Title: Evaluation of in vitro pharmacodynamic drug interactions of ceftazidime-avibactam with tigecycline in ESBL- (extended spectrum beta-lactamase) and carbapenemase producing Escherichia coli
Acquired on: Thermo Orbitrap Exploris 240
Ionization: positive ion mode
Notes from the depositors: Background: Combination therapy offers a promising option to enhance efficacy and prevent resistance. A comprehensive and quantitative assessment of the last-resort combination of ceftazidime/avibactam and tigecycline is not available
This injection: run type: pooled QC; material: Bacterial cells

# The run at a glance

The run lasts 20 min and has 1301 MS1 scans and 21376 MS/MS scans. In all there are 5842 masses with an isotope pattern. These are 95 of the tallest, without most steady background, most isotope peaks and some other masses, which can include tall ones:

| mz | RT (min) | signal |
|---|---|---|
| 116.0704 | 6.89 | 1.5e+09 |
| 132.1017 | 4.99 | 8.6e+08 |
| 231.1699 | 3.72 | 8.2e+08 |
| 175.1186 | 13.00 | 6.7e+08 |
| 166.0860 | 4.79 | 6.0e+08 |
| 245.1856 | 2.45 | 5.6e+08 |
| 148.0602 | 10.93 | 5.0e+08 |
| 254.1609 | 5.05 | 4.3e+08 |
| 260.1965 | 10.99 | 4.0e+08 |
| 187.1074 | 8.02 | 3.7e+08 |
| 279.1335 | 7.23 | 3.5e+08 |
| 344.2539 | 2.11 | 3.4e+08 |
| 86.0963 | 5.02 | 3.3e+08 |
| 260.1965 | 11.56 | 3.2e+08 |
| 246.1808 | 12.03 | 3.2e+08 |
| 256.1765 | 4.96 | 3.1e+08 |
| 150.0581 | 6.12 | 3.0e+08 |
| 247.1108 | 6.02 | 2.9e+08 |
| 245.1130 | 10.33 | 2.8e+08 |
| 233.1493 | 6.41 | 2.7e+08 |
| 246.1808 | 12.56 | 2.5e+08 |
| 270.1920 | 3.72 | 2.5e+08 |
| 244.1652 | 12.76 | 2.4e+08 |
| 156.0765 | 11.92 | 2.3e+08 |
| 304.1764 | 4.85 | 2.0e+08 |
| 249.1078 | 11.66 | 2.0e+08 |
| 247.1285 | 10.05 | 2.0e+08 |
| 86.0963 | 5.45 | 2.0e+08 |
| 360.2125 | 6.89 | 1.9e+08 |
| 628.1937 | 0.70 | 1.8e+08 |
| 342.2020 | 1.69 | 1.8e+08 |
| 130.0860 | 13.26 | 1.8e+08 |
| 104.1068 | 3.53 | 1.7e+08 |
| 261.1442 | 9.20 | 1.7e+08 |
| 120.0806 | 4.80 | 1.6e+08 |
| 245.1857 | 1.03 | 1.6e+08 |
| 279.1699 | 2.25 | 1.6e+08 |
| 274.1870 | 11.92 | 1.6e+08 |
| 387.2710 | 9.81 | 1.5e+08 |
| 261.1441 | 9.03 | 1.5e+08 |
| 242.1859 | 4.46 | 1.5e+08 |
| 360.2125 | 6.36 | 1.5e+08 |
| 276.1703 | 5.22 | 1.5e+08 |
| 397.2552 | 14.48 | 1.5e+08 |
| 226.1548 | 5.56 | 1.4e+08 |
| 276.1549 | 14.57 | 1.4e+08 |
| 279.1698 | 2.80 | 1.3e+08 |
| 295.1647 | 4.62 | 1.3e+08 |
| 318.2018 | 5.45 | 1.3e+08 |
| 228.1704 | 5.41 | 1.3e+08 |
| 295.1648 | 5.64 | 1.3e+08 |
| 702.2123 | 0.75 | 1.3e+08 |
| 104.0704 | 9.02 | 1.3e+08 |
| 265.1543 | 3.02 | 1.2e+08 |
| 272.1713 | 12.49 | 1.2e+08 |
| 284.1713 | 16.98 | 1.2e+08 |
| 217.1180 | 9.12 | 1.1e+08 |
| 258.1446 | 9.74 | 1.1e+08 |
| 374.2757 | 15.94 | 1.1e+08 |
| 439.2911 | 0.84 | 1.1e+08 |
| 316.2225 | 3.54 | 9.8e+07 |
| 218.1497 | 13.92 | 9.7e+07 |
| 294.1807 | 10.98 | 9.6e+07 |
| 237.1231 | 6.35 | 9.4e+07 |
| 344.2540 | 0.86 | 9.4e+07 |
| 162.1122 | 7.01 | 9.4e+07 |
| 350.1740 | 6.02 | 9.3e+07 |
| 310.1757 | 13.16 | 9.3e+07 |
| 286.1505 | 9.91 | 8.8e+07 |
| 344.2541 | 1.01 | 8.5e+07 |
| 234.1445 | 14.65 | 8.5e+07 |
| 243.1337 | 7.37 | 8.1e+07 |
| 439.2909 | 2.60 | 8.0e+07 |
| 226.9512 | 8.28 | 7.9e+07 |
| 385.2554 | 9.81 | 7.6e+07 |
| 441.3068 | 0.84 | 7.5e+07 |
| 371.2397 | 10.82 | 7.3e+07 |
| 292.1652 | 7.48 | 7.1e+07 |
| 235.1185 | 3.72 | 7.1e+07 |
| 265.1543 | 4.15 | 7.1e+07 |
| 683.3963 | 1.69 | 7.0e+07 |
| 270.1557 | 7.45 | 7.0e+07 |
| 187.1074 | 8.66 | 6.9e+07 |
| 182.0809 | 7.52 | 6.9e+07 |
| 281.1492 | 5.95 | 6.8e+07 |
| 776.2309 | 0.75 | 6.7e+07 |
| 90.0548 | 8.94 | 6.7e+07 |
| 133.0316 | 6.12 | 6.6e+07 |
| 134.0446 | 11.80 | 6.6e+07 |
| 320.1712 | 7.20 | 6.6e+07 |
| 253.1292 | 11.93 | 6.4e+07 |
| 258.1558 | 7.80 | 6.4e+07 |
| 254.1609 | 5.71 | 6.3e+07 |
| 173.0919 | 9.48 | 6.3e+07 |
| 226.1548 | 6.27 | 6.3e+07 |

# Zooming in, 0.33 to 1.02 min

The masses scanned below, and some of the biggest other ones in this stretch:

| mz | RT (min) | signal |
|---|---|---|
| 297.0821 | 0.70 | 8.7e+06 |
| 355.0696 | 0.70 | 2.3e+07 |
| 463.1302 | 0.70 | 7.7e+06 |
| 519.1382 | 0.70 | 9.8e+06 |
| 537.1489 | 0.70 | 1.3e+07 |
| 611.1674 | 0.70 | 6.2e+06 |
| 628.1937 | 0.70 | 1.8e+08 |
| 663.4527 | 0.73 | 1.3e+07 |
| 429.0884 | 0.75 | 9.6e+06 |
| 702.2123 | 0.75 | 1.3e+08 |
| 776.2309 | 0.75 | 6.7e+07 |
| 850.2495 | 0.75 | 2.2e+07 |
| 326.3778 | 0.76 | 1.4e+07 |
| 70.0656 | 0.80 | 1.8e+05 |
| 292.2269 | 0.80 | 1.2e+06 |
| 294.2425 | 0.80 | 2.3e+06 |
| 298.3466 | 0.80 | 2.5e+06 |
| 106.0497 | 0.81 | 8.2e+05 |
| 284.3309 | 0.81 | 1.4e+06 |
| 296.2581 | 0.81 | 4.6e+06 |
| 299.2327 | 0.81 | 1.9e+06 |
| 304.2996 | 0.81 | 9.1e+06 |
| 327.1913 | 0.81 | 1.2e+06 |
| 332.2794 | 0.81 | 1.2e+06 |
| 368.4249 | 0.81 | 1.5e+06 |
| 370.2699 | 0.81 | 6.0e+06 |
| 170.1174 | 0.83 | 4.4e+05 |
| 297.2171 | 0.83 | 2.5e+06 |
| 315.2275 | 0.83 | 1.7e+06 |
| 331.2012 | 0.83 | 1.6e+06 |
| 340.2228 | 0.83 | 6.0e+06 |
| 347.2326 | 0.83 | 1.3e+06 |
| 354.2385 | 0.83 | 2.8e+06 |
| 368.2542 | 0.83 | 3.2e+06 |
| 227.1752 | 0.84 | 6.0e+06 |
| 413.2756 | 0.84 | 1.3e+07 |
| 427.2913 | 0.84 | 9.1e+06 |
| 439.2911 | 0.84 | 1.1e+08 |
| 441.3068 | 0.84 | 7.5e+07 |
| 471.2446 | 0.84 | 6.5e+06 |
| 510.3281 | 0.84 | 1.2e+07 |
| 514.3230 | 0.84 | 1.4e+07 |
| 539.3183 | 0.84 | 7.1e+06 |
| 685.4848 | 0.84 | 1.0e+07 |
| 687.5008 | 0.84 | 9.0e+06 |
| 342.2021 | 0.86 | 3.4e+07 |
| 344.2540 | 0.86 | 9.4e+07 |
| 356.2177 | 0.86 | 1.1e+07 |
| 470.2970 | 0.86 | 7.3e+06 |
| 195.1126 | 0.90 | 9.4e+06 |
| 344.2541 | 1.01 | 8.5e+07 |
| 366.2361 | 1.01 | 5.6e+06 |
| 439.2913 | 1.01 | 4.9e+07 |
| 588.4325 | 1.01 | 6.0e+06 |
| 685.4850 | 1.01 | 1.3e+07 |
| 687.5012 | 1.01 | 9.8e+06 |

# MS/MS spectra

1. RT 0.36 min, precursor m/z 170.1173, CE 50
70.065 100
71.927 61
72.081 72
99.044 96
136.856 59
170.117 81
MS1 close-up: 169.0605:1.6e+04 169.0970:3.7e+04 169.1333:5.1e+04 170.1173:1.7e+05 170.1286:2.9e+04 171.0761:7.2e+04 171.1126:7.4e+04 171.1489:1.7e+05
Likely formula C9H15NO2 ([M+H]+, ion C9H16NO2+).
Candidates for C9H15NO2 [M+H]+, with the chance of each: 3-(diethylaminomethylidene)oxolan-2-one, CCN(C=C1CCOC1=O)CC 0.08 | 2-methyl-4-[(1-methylcyclopropyl)amino]but-2-enoic acid, CC(=CCNC1(C)CC1)C(=O)O 0.03 | something else 0.89

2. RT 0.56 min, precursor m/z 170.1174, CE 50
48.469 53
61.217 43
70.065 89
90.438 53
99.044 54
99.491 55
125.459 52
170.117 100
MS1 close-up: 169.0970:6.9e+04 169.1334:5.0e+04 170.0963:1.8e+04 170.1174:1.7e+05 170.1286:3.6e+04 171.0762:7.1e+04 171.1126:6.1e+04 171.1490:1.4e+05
Likely formula C9H15NO2 ([M+H]+, ion C9H16NO2+). Much of the strong signal is not assigned to this ion.

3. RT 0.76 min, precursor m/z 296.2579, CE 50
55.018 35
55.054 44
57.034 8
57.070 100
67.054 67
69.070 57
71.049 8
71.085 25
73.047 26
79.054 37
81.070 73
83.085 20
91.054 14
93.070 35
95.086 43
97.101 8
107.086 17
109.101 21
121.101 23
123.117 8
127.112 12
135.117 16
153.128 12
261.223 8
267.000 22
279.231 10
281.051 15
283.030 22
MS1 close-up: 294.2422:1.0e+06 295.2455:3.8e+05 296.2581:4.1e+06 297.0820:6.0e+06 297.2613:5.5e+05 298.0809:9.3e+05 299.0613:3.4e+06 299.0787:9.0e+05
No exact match. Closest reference: Chaulmoogric Acid, O=C(O)CCCCCCCCCCCCC1C=CCC1 ([M+NH4]+ 298.2741), shifted by -2.0157 (-H2). (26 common, 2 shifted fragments) That gives C18H30O2 ([M+NH4]+). The scaffold is a hypothesis.

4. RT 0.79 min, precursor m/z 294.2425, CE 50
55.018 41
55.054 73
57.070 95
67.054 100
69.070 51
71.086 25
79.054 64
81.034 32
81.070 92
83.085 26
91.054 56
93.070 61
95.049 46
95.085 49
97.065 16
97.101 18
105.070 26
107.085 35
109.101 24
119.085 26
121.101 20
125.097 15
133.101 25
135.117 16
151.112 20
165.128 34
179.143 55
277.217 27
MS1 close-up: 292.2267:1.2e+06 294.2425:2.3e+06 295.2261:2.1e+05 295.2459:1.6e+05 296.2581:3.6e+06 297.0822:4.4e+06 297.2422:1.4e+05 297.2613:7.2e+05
The ion is C18H32NO2+.

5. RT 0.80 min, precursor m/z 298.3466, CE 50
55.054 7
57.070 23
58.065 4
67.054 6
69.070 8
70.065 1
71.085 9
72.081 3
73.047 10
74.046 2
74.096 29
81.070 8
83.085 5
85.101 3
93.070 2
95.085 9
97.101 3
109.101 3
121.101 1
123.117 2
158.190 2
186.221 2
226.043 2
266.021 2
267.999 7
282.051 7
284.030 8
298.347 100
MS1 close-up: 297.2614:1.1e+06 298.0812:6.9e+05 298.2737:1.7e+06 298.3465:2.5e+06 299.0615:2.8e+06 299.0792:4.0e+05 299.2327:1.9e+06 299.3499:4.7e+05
The ion is C20H44N+.
Candidates for C20H44N [M]+, with the chance of each: Ethyl-hexadecyl-dimethylammonium, CCCCCCCCCCCCCCCC[N+](C)(C)CC 0.15 | something else 0.85

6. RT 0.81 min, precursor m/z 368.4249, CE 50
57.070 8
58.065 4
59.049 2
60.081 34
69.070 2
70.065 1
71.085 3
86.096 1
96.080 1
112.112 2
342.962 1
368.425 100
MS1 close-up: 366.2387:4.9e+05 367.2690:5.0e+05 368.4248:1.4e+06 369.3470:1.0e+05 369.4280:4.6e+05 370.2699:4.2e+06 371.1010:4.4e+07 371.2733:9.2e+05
The ion is C25H54N+. Likely class: Organonitrogen compounds.

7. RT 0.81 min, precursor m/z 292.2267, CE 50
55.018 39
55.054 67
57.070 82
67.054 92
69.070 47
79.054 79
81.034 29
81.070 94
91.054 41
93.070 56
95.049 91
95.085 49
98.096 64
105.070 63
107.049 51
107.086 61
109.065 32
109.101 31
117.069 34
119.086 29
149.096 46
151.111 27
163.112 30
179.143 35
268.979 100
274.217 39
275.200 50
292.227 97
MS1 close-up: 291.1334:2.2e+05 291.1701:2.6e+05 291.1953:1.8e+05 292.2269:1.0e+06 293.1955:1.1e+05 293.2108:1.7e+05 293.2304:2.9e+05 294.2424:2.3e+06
The ion is C18H30NO2+.

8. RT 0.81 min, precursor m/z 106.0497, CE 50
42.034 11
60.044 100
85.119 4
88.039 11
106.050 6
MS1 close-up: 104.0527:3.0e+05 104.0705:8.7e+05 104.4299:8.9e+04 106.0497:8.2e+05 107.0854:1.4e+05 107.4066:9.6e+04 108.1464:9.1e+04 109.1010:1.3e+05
Tentatively SERINE, NC(CO)C(=O)O or a related isomer (C3H7NO3, [M+H]+). Likely class: Carboxylic acids and derivatives.
Candidates for C3H7NO3 [M+H]+, with the chance of each: SERINE, NC(CO)C(=O)O 0.42 | something else 0.58

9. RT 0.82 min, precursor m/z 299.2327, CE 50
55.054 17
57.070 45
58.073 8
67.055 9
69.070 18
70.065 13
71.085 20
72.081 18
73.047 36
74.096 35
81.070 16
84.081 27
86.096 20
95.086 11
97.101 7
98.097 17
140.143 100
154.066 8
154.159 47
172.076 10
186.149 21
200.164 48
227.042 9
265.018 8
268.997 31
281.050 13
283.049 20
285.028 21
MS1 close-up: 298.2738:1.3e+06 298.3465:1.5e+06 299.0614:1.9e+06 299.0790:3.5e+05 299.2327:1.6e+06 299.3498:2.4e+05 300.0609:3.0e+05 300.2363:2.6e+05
The ion is C16H31N2O3+.

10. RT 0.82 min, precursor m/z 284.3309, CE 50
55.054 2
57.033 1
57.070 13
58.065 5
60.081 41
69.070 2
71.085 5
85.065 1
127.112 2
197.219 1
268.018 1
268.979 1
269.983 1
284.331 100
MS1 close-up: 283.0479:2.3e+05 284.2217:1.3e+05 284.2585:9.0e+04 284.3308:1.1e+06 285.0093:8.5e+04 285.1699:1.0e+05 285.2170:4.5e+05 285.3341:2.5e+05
Likely formula C19H42N ([M]+, ion C19H42N+). Likely class: Organonitrogen compounds.
Candidates for C19H42N [M]+, with the chance of each: cetrimonium, CCCCCCCCCCCCCCCC[N+](C)(C)C 0.17 | something else 0.83

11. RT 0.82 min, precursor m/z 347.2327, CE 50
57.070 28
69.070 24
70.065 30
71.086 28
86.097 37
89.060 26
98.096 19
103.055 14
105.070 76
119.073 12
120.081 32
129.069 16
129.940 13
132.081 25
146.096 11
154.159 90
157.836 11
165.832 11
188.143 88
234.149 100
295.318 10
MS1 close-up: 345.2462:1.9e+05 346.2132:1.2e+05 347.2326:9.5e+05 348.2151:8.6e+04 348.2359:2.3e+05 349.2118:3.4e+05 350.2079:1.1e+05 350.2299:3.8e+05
The ion is C20H31N2O3+. Likely class: Carboxylic acids and derivatives.

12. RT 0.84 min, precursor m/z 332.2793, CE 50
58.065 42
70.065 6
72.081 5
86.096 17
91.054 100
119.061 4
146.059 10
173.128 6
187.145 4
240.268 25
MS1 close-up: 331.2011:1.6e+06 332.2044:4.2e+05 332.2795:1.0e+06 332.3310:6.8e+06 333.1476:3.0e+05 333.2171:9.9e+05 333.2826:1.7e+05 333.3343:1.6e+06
The ion is C18H38NO4+. Likely class: Fatty Acyls. A better scan would help confirm this. The spectrum may be mixed.

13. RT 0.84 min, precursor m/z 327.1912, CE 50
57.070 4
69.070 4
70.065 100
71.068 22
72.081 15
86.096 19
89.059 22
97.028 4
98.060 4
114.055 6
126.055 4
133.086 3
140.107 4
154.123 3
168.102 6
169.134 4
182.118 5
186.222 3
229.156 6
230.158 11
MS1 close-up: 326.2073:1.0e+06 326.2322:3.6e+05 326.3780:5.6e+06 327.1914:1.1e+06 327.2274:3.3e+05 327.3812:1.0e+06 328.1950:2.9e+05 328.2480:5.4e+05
Likely formula C16H26N2O5 ([M+H]+, ion C16H27N2O5+).

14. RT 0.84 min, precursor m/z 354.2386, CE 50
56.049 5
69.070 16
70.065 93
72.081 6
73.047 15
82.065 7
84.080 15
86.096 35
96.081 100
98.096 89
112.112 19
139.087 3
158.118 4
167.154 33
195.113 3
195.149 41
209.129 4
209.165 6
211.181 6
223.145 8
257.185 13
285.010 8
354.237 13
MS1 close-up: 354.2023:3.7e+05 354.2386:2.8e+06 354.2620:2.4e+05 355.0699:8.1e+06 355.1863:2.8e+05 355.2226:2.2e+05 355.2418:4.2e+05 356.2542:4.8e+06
Likely formula C18H31N3O4 ([M+H]+, ion C18H32N3O4+).

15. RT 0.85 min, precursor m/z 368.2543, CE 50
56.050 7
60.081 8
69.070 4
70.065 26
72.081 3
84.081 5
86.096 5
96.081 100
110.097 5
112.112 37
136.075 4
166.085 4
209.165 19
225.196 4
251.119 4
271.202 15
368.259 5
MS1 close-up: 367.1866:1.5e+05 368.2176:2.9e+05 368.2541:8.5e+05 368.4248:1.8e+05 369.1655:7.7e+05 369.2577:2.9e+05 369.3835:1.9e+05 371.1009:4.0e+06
Likely formula C19H33N3O4 ([M+H]+, ion C19H34N3O4+). Likely class: Carboxylic acids and derivatives.

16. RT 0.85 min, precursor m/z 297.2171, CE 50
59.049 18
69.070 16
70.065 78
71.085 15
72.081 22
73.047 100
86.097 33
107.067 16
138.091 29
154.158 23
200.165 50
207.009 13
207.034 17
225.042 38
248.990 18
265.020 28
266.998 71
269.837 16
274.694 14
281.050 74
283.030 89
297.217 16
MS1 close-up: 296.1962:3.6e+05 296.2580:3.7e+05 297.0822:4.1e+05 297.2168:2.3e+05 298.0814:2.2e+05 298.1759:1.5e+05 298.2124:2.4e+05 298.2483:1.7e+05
Tentative composition C16H29N2O3+. Much of the strong signal is not assigned to this ion. The spectrum may be mixed.

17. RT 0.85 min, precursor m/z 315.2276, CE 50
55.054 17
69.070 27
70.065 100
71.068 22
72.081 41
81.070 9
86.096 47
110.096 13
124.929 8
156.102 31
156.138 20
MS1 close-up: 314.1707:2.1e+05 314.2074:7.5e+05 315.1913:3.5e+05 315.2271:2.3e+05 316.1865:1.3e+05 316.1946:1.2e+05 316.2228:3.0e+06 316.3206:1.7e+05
Likely formula C16H30N2O4 ([M+H]+, ion C16H31N2O4+). Likely class: Carboxylic acids and derivatives.

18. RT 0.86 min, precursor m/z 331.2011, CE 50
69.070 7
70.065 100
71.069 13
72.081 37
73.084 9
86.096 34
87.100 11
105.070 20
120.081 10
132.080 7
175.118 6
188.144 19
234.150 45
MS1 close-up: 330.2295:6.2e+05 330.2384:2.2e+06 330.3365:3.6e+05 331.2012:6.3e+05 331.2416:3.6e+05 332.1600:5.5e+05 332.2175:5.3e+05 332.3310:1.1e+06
The ion is C19H27N2O3+. Likely class: Carboxylic acids and derivatives.

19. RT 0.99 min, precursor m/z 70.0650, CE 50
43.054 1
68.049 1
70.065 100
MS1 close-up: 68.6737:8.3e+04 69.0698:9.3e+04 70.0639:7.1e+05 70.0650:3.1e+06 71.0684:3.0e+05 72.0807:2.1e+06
This mass peaks at the same time as that of scan 1, whose fragments include this mass, so it may be a piece formed before the scan. Without that clue: The ion is C4H8N+.

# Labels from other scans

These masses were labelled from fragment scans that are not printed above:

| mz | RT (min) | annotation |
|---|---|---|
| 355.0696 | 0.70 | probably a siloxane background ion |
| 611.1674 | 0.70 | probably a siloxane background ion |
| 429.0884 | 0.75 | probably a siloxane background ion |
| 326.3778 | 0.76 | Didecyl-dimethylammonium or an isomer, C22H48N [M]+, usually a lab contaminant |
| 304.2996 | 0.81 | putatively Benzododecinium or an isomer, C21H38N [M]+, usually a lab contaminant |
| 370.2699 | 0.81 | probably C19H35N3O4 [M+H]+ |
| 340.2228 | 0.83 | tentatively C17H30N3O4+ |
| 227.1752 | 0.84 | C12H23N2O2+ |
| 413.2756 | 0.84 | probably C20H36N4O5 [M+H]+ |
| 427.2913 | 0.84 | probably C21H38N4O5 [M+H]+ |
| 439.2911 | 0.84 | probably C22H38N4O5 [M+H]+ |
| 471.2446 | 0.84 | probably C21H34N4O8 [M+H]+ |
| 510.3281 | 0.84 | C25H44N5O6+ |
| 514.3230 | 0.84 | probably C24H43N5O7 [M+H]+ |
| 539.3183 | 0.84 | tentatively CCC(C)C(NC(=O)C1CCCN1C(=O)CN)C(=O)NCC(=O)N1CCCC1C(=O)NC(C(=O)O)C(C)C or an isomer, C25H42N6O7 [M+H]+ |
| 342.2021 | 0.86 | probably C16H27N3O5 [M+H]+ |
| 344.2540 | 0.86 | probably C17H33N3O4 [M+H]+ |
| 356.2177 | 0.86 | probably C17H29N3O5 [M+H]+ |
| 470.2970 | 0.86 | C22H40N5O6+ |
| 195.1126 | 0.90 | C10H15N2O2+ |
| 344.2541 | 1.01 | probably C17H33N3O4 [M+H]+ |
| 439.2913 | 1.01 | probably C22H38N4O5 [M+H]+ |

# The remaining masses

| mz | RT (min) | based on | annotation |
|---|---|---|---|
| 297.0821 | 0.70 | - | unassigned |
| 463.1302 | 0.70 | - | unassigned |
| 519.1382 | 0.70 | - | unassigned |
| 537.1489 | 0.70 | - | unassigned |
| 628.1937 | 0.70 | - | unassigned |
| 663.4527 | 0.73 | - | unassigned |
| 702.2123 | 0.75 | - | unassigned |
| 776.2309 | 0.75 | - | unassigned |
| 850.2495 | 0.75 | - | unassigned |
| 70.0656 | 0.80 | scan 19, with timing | C4H8N+, probably an in-source fragment of the molecule that gives 170.1174 (C9H15NO2) |
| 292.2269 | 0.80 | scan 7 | C18H30NO2+ |
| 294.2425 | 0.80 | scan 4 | C18H32NO2+ |
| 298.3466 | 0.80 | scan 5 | C20H44N+ |
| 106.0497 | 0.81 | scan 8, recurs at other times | tentatively SERINE or an isomer, C3H7NO3 [M+H]+ (perhaps background, or a peak's tail) |
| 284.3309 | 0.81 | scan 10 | probably C19H42N [M]+ |
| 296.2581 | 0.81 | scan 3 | probably C18H30O2 [M+NH4]+ |
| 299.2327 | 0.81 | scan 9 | C16H31N2O3+ |
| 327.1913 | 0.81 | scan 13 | probably C16H26N2O5 [M+H]+ |
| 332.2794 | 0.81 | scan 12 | probably C18H38NO4+ (the spectrum may be mixed) |
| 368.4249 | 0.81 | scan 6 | C25H54N+ |
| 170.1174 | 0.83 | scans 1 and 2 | probably C9H15NO2 [M+H]+ |
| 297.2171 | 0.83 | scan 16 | tentatively C16H29N2O3+ (the spectrum may be mixed) |
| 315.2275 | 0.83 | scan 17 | probably C16H30N2O4 [M+H]+ |
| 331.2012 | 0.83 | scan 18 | C19H27N2O3+ |
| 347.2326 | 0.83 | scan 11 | C20H31N2O3+ |
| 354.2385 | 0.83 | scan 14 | probably C18H31N3O4 [M+H]+ |
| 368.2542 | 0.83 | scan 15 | probably C19H33N3O4 [M+H]+ |
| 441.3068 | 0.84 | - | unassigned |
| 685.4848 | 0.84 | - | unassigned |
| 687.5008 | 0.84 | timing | probably [2M+H]+ of the molecule that gives 344.2540 (C17H33N3O4) |
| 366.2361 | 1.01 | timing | probably [M+Na]+ of the molecule that gives 344.2541 (C17H33N3O4) |
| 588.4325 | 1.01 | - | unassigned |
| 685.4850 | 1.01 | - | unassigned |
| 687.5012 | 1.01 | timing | probably [2M+H]+ of the molecule that gives 344.2541 (C17H33N3O4) |

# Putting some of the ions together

- At 0.83 min, 2 masses probably come from one molecule, C9H15NO2: 170.1174 [M+H]+ and 70.0656 fragment.
- At 0.86 min, 2 masses probably come from one molecule, C17H33N3O4: 344.2540 [M+H]+ and 687.5008 [2M+H]+.
- At 1.01 min, 3 masses probably come from one molecule, C17H33N3O4: 344.2541 [M+H]+, 366.2361 [M+Na]+ and 687.5012 [2M+H]+.